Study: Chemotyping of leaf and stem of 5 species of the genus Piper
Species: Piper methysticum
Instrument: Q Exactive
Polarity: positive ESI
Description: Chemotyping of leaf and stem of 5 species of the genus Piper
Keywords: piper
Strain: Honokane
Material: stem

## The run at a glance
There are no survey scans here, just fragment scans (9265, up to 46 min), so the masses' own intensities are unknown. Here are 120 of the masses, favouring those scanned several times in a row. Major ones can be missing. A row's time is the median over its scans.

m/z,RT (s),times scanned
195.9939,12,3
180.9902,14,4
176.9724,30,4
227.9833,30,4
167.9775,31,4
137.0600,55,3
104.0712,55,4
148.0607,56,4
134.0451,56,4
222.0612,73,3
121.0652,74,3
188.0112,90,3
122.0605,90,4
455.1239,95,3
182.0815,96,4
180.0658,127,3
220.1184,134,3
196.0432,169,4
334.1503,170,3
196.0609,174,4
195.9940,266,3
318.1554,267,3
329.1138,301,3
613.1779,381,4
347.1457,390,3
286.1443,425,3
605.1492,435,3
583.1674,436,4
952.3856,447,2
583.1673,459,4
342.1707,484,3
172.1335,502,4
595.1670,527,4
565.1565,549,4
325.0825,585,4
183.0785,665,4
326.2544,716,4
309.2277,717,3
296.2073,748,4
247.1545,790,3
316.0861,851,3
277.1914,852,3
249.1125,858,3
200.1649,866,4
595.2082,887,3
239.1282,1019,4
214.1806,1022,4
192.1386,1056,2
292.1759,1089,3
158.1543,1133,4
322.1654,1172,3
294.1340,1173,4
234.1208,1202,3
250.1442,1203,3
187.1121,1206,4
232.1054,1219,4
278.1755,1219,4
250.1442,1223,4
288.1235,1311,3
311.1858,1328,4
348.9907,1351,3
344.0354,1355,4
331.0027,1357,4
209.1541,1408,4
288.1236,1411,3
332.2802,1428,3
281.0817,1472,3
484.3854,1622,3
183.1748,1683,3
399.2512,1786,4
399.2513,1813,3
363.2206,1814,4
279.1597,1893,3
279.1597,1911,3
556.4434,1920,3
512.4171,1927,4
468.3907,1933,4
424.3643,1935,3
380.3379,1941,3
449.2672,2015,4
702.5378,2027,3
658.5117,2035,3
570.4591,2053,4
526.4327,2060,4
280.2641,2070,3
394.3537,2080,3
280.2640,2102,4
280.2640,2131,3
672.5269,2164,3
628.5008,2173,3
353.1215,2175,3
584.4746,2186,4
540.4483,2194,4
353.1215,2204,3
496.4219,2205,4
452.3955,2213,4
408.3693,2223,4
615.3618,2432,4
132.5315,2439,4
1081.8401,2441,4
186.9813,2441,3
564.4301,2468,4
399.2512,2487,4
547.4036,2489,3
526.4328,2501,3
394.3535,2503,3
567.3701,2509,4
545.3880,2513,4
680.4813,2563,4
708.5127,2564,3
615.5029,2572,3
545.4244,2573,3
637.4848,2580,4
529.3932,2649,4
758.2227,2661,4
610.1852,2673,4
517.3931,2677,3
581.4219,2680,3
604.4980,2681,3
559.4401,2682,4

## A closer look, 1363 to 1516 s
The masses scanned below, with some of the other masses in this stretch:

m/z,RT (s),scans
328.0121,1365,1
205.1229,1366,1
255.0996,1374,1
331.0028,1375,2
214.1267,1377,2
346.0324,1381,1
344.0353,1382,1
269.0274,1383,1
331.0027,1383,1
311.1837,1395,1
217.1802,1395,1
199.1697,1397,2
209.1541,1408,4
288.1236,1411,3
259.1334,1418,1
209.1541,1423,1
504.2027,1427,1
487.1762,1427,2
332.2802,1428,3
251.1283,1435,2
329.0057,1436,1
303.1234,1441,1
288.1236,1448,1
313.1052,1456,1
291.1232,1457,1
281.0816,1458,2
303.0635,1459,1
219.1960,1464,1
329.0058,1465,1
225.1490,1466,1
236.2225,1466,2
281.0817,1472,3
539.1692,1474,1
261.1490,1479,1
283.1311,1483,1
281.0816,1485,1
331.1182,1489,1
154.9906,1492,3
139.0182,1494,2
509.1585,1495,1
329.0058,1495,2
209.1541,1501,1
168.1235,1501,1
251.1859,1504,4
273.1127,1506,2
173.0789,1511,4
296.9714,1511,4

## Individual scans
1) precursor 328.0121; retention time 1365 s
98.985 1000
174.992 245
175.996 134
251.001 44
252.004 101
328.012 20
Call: Ion formula probably C9H19Cl3O4P+. What was isolated is the M+1 isotope of that ion.

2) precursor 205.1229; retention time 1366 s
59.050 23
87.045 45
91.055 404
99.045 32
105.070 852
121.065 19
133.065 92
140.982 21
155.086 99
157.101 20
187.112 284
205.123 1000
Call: Ion formula C13H17O2+; adduct and structure open.
Assigned peaks:
  205.123: C13H17O2+ precursor
  187.112: C13H15O+
  155.086: C12H11+
  133.065: C9H9O+
  105.070: C8H9+
  91.055: C7H7+
  87.045: C4H7O2+
Chance of each structure for C13H16O2 [M+H]+:
  0.17 COC(C)=CC(=O)CCc1ccccc1 (in silico)
  0.05 3-methoxy-2-[(1R)-1-phenylethyl]-2,5-dihydrofuran, COC1=CCOC1C(C)c1ccccc1
  0.78 not listed

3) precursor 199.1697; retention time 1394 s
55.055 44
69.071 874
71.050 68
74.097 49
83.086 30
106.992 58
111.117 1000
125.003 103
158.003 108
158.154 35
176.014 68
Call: Ion formula C12H23O2+; adduct and structure open.
Assigned peaks:
  111.117: C8H15+
  71.050: C4H7O+
  69.071: C5H9+
  55.055: C4H7+
Chance of each structure for C12H24O3 [M+H-H2O]+:
  0.14 CC(C)C(=O)OCC(C)(C)C(O)C(C)C
  0.86 not listed

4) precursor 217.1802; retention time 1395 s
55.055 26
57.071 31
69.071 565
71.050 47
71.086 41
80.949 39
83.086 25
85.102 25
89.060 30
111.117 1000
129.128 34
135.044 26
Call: C12H25O3+; most likely C12H24O3 as [M+H]+. No structure assigned.
Assigned peaks:
  111.117: C8H15+
  71.086: C5H11+
  71.050: C4H7O+
  69.071: C5H9+
Chance of each structure for C12H24O3 [M+H]+:
  0.15 CC(C)C(=O)OCC(C)(C)C(O)C(C)C
  0.04 3-hydroxy-2,4,4-trimethylpentyl 2-methylpropanoate, CC(C)C(=O)OCC(C)C(O)C(C)(C)C
  0.81 not listed

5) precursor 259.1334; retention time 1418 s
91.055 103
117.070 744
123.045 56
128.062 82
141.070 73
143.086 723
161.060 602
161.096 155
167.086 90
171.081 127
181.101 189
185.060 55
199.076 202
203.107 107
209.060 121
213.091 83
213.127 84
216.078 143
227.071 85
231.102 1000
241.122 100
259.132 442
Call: Ion formula C16H19O3+; adduct and structure open.
Assigned peaks:
  259.132: C16H19O3+ precursor
  241.122: C16H17O2+
  231.102: C14H15O3+
  216.078: C13H12O3+•
  213.127: C15H17O+
  213.091: C14H13O2+
  203.107: C13H15O2+
  199.076: C13H11O2+
  185.060: C12H9O2+
  181.101: C14H13+
  171.081: C12H11O+
  167.086: C13H11+
  161.096: C11H13O+
  161.060: C10H9O2+
  143.086: C11H11+
  141.070: C11H9+
  123.045: C7H7O2+
  117.070: C9H9+
  91.055: C7H7+

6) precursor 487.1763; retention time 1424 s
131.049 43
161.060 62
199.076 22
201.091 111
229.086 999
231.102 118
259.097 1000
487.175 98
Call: Ion formula C29H27O7+; adduct and structure open.
Assigned peaks:
  487.175: C29H27O7+ precursor
  259.097: C15H15O4+
  231.102: C14H15O3+
  229.086: C14H13O3+
  201.091: C13H13O2+
  161.060: C10H9O2+
  131.049: C9H7O+

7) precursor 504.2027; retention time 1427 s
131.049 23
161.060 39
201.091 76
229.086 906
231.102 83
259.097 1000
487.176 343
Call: C29H30NO7+; most likely C29H26O7 as [M+NH4]+. No structure assigned.
Assigned peaks:
  487.176: C29H27O7+
  259.097: C15H15O4+
  231.102: C14H15O3+
  229.086: C14H13O3+
  201.091: C13H13O2+
Chance of each structure for C29H26O7 [M+NH4]+:
  0.11 COC1=CC(=O)OC2(C=Cc3ccc(OC)cc3)C1C(c1ccccc1)C2c1cc(OC)cc(=O)o1 (in silico)
  0.07 COc1ccc(C2C(c3cc(OC)cc(=O)o3)C(c3ccccc3)C2c2cc(OC)cc(=O)o2)cc1 (in silico)
  0.82 not listed

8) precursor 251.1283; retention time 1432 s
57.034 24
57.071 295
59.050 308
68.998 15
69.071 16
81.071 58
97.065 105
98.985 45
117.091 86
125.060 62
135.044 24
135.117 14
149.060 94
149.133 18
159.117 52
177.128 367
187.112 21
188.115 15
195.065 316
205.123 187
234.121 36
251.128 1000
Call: C14H19O4+; most likely C14H18O4 as [M+H]+. No structure assigned.
Assigned peaks:
  251.128: C14H19O4+ precursor
  205.123: C13H17O2+
  195.065: C10H11O4+
  187.112: C13H15O+
  177.128: C12H17O+
  159.117: C12H15+
  149.133: C11H17+
  149.060: C9H9O2+
  135.044: C8H7O2+
  125.060: C7H9O2+
  117.091: C6H13O2+
  97.065: C6H9O+
  81.071: C6H9+
  69.071: C5H9+
  68.998: C3HO2+
  59.050: C3H7O+
  57.071: C4H9+
  57.034: C3H5O+
Chance of each structure for C14H18O4 [M+H]+:
  0.23 3,6-ditert-butylfuro[3,2-b]furan-2,5-dione, CC(C)(C)C1=C2OC(=O)C(C(C)(C)C)=C2OC1=O
  0.09 1,4-ditert-butylfuro[3,4-c]furan-3,6-dione, CC(C)(C)C1=C2C(=O)OC(C(C)(C)C)=C2C(=O)O1
  0.68 not listed

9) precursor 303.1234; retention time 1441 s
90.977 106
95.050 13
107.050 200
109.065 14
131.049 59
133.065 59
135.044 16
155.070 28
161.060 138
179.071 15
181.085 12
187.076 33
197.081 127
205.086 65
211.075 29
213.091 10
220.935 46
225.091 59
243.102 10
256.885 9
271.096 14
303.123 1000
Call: C17H19O5+; most likely C17H18O5 as [M+H]+. No structure assigned.
Assigned peaks:
  303.123: C17H19O5+ precursor
  271.096: C16H15O4+
  243.102: C15H15O3+
  225.091: C15H13O2+
  213.091: C14H13O2+
  211.075: C14H11O2+
  205.086: C12H13O3+
  197.081: C10H13O4+
  187.076: C12H11O2+
  181.085: C10H13O3+
  179.071: C10H11O3+
  161.060: C10H9O2+
  155.070: C8H11O3+
  135.044: C8H7O2+
  133.065: C9H9O+
  131.049: C9H7O+
  109.065: C7H9O+
  107.050: C7H7O+
  95.050: C6H7O+

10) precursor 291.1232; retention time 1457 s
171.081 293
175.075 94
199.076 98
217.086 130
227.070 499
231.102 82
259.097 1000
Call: C16H19O5+; most likely C16H18O5 as [M+H]+. No structure assigned.
Assigned peaks:
  259.097: C15H15O4+
  231.102: C14H15O3+
  227.070: C14H11O3+
  217.086: C13H13O3+
  199.076: C13H11O2+
  175.075: C11H11O2+
  171.081: C12H11O+
Chance of each structure for C16H18O5 [M+H]+:
  0.08 COC(=O)C1(C(=O)OC)CC1C=Cc1ccc(OC)cc1
  0.07 COC(=O)C(C(=O)OC)C1=Cc2ccc(OC)cc2CC1 (in silico)
  0.04 COC(=O)C(CC=C=Cc1ccc(OC)cc1)C(=O)OC
  0.81 not listed

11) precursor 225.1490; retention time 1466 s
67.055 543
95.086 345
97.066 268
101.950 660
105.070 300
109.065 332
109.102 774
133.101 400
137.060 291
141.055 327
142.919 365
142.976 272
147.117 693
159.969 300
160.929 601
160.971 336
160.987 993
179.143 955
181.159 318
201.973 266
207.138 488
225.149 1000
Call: Ion formula C13H21O3+; adduct and structure open.
Assigned peaks:
  225.149: C13H21O3+ precursor
  207.138: C13H19O2+
  181.159: C12H21O+
  179.143: C12H19O+
  147.117: C11H15+
  141.055: C7H9O3+
  137.060: C8H9O2+
  133.101: C10H13+
  109.102: C8H13+
  109.065: C7H9O+
  105.070: C8H9+
  97.066: C6H9O+
  95.086: C7H11+
  67.055: C5H7+
Chance of each structure for C13H20O3 [M+H]+:
  0.26 Methyl jasmonate, CCC=CCC1C(=O)CCC1CC(=O)OC
  0.74 not listed

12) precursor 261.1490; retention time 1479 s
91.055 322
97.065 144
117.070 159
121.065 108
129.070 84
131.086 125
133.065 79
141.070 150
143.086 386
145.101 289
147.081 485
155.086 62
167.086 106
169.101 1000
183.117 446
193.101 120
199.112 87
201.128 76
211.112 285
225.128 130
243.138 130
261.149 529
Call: Ion formula C16H21O3+; adduct and structure open.
Assigned peaks:
  261.149: C16H21O3+ precursor
  243.138: C16H19O2+
  225.128: C16H17O+
  211.112: C15H15O+
  201.128: C14H17O+
  199.112: C14H15O+
  193.101: C15H13+
  183.117: C14H15+
  169.101: C13H13+
  167.086: C13H11+
  155.086: C12H11+
  147.081: C10H11O+
  145.101: C11H13+
  143.086: C11H11+
  141.070: C11H9+
  133.065: C9H9O+
  131.086: C10H11+
  129.070: C10H9+
  121.065: C8H9O+
  117.070: C9H9+
  97.065: C6H9O+
  91.055: C7H7+

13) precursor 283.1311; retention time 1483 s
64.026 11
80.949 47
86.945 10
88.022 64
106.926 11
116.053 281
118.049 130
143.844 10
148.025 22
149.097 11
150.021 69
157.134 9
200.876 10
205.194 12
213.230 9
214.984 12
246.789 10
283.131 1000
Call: Ion formula C16H20NaO3+; adduct and structure open. Another ion of the same compound would help confirm this.

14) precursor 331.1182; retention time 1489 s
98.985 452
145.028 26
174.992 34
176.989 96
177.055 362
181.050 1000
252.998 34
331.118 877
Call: Tentatively 2',3-Dihydroxy-4,4',6'-Trimethoxychalcone, COc1cc(O)c(C(=O)C=Cc2ccc(OC)c(O)c2)c(OC)c1 or a related isomer (C18H18O6, [M+H]+). Likely class: Linear 1,3-diarylpropanoids.
Assigned peaks:
  331.118: C18H19O6+ precursor
  181.050: C9H9O4+
  177.055: C10H9O3+
Chance of each structure for C18H18O6 [M+H]+:
  0.11 2',3-Dihydroxy-4,4',6'-Trimethoxychalcone, COc1cc(O)c(C(=O)C=Cc2ccc(OC)c(O)c2)c(OC)c1
  0.08 2',4-Dihydroxy-3,4',6'-Trimethoxychalcone, COc1cc(O)c(C(=O)C=Cc2ccc(O)c(OC)c2)c(OC)c1
  0.07 COc1cc(O)c(C(=O)C=Cc2ccc(O)cc2OC)c(OC)c1
  0.06 COc1cc(O)c(C(=O)C=Cc2cccc(OC)c2O)c(OC)c1
  0.68 not listed

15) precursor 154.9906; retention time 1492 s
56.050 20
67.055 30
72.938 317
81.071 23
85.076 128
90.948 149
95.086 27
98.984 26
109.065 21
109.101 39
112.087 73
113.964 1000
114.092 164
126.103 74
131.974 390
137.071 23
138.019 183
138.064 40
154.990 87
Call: Reads as iron adduct ion (FeC4H7N2O+).

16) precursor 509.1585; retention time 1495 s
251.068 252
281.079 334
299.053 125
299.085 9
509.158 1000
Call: Ion formula probably C29H26NaO7+.
Assigned peaks:
  509.158: C29H26NaO7+ precursor
  299.053: C14H12NaO6+
  281.079: C15H14NaO4+
  251.068: C14H12NaO3+

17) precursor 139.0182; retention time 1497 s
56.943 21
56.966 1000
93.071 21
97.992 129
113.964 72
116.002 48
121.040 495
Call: Reads as calcium adduct ion (CaC4H7N2O+).

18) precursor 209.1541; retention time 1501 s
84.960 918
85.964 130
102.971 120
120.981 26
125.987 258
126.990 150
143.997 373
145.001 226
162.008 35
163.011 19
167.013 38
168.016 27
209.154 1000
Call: Ion formula probably C13H21O2+. The call may need more than this one scan. Much of the strong signal is not assigned to this ion.

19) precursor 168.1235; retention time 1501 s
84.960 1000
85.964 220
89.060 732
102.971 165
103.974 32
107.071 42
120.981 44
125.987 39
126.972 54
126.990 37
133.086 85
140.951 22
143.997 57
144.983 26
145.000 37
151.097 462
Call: C6H18NO4+; most likely C6H14O4 as [M+NH4]+. No structure assigned. Much of the strong signal is not assigned to this ion.

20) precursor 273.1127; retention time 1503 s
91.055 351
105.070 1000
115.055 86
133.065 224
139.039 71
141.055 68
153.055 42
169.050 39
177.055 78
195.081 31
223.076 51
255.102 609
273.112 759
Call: C16H17O4+; most likely C16H16O4 as [M+H]+. No structure assigned.
Assigned peaks:
  273.112: C16H17O4+ precursor
  255.102: C16H15O3+
  223.076: C15H11O2+
  177.055: C10H9O3+
  153.055: C8H9O3+
  141.055: C7H9O3+
  139.039: C7H7O3+
  133.065: C9H9O+
  115.055: C9H7+
  105.070: C8H9+
  91.055: C7H7+

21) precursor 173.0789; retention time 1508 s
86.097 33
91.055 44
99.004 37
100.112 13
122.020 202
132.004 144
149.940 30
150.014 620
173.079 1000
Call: Ion formula C6H14NaO4+; adduct and structure open. Another ion of the same compound would help confirm this.

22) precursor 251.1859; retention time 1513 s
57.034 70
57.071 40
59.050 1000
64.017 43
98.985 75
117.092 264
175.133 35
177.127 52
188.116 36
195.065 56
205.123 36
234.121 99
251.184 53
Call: Tentatively Tetrapropylene glycol, CC(O)COC(C)COC(C)COC(C)CO or a related isomer (C12H26O5, [M+H]+). Likely class: Organooxygen compounds.
Assigned peaks:
  251.184: C12H27O5+ precursor
  117.092: C6H13O2+
  59.050: C3H7O+
  57.071: C4H9+
  57.034: C3H5O+
Chance of each structure for C12H26O5 [M+H]+:
  0.47 Tetrapropylene glycol, CC(O)COC(C)COC(C)COC(C)CO
  0.07 CC(O)COCC(C)OC(C)COCC(C)O
  0.06 1-[2-[2-(2-hydroxypropoxy)propoxy]propoxy]propan-2-ol, CC(O)COCC(C)OCC(C)OCC(C)O
  0.04 3-[3-[3-(3-hydroxypropoxy)propoxy]propoxy]propan-1-ol, OCCCOCCCOCCCOCCCO
  0.36 not listed

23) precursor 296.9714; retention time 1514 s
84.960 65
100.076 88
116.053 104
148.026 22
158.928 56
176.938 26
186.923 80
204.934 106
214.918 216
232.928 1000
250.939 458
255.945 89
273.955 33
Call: Likely inorganic or metal-containing ion.

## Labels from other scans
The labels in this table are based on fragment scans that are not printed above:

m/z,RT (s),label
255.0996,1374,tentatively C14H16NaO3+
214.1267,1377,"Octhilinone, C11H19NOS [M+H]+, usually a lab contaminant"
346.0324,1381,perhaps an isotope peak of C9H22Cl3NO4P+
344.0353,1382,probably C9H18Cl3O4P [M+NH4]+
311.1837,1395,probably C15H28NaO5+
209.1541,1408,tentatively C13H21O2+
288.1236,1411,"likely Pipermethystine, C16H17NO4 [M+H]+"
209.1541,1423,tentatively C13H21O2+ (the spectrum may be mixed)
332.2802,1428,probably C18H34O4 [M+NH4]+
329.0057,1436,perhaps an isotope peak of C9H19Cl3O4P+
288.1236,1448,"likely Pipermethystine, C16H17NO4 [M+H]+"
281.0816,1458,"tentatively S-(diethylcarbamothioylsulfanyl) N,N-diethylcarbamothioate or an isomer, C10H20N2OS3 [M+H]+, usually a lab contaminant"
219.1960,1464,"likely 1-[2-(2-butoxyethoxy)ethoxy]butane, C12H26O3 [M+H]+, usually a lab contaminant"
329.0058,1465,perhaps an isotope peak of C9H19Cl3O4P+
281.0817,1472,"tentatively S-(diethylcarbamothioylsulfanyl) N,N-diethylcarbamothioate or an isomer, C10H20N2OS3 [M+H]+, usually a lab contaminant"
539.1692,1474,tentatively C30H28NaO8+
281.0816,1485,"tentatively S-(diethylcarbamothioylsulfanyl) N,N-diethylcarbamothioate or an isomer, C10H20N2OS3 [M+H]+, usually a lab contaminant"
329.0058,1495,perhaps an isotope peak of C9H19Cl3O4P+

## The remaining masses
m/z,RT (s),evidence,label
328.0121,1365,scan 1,perhaps an isotope peak of C9H19Cl3O4P+
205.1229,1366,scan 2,C13H17O2+
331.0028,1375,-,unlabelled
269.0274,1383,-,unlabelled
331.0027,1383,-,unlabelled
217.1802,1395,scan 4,probably C12H24O3 [M+H]+
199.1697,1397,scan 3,C12H23O2+
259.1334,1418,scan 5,C16H19O3+
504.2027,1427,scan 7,probably C29H26O7 [M+NH4]+
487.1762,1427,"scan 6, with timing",probably [M+H]+ of the molecule that gives 504.2027 (C29H26O7)
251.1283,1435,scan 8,probably C14H18O4 [M+H]+
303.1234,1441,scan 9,probably C17H18O5 [M+H]+
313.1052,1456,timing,probably [M+Na]+ of the molecule that gives 291.1232 (C16H18O5)
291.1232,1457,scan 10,probably C16H18O5 [M+H]+
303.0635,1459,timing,"probably [M+Na]+ of the molecule that gives 281.0816 (C10H20N2OS3), usually a lab contaminant"
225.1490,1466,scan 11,C13H21O3+
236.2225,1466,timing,"probably [M+NH4]+ of the molecule that gives 219.1960 (likely 1-[2-(2-butoxyethoxy)ethoxy]butane), usually a lab contaminant"
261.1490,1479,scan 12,C16H21O3+
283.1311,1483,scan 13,probably C16H20NaO3+
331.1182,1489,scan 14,"tentatively 2',3-Dihydroxy-4,4',6'-Trimethoxychalcone or an isomer, C18H18O6 [M+H]+"
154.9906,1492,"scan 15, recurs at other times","probably an iron adduct ion (perhaps background, or a peak's tail)"
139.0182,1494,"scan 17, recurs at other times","probably a calcium adduct ion (perhaps background, or a peak's tail)"
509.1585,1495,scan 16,tentatively C29H26NaO7+
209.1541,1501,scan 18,tentatively C13H21O2+ (the spectrum may be mixed)
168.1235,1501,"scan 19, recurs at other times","probably C6H14O4 [M+NH4]+ (the spectrum may be mixed) (perhaps background, or a peak's tail)"
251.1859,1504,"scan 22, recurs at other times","tentatively Tetrapropylene glycol or an isomer, C12H26O5 [M+H]+, usually a lab contaminant (perhaps background, or a peak's tail)"
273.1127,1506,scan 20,probably C16H16O4 [M+H]+
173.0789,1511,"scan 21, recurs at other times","probably C6H14NaO4+ (perhaps background, or a peak's tail)"
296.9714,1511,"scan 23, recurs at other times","probably an inorganic or metal-containing ion (perhaps background, or a peak's tail)"

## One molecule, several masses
- At 1427 s, 2 masses probably come from one molecule, C29H26O7: 504.2027 [M+NH4]+ and 487.1762 [M+H]+.
- At 1457 s, 2 masses probably come from one molecule, C16H18O5: 291.1232 [M+H]+ and 313.1052 [M+Na]+.
- At 1458 s, 2 masses probably come from one molecule, tentatively S-(diethylcarbamothioylsulfanyl) N,N-diethylcarbamothioate or an isomer (C10H20N2OS3), usually a lab contaminant: 281.0816 [M+H]+ and 303.0635 [M+Na]+.
- At 1464 s, 2 masses probably come from one molecule, likely 1-[2-(2-butoxyethoxy)ethoxy]butane (C12H26O3), usually a lab contaminant: 219.1960 [M+H]+ and 236.2225 [M+NH4]+.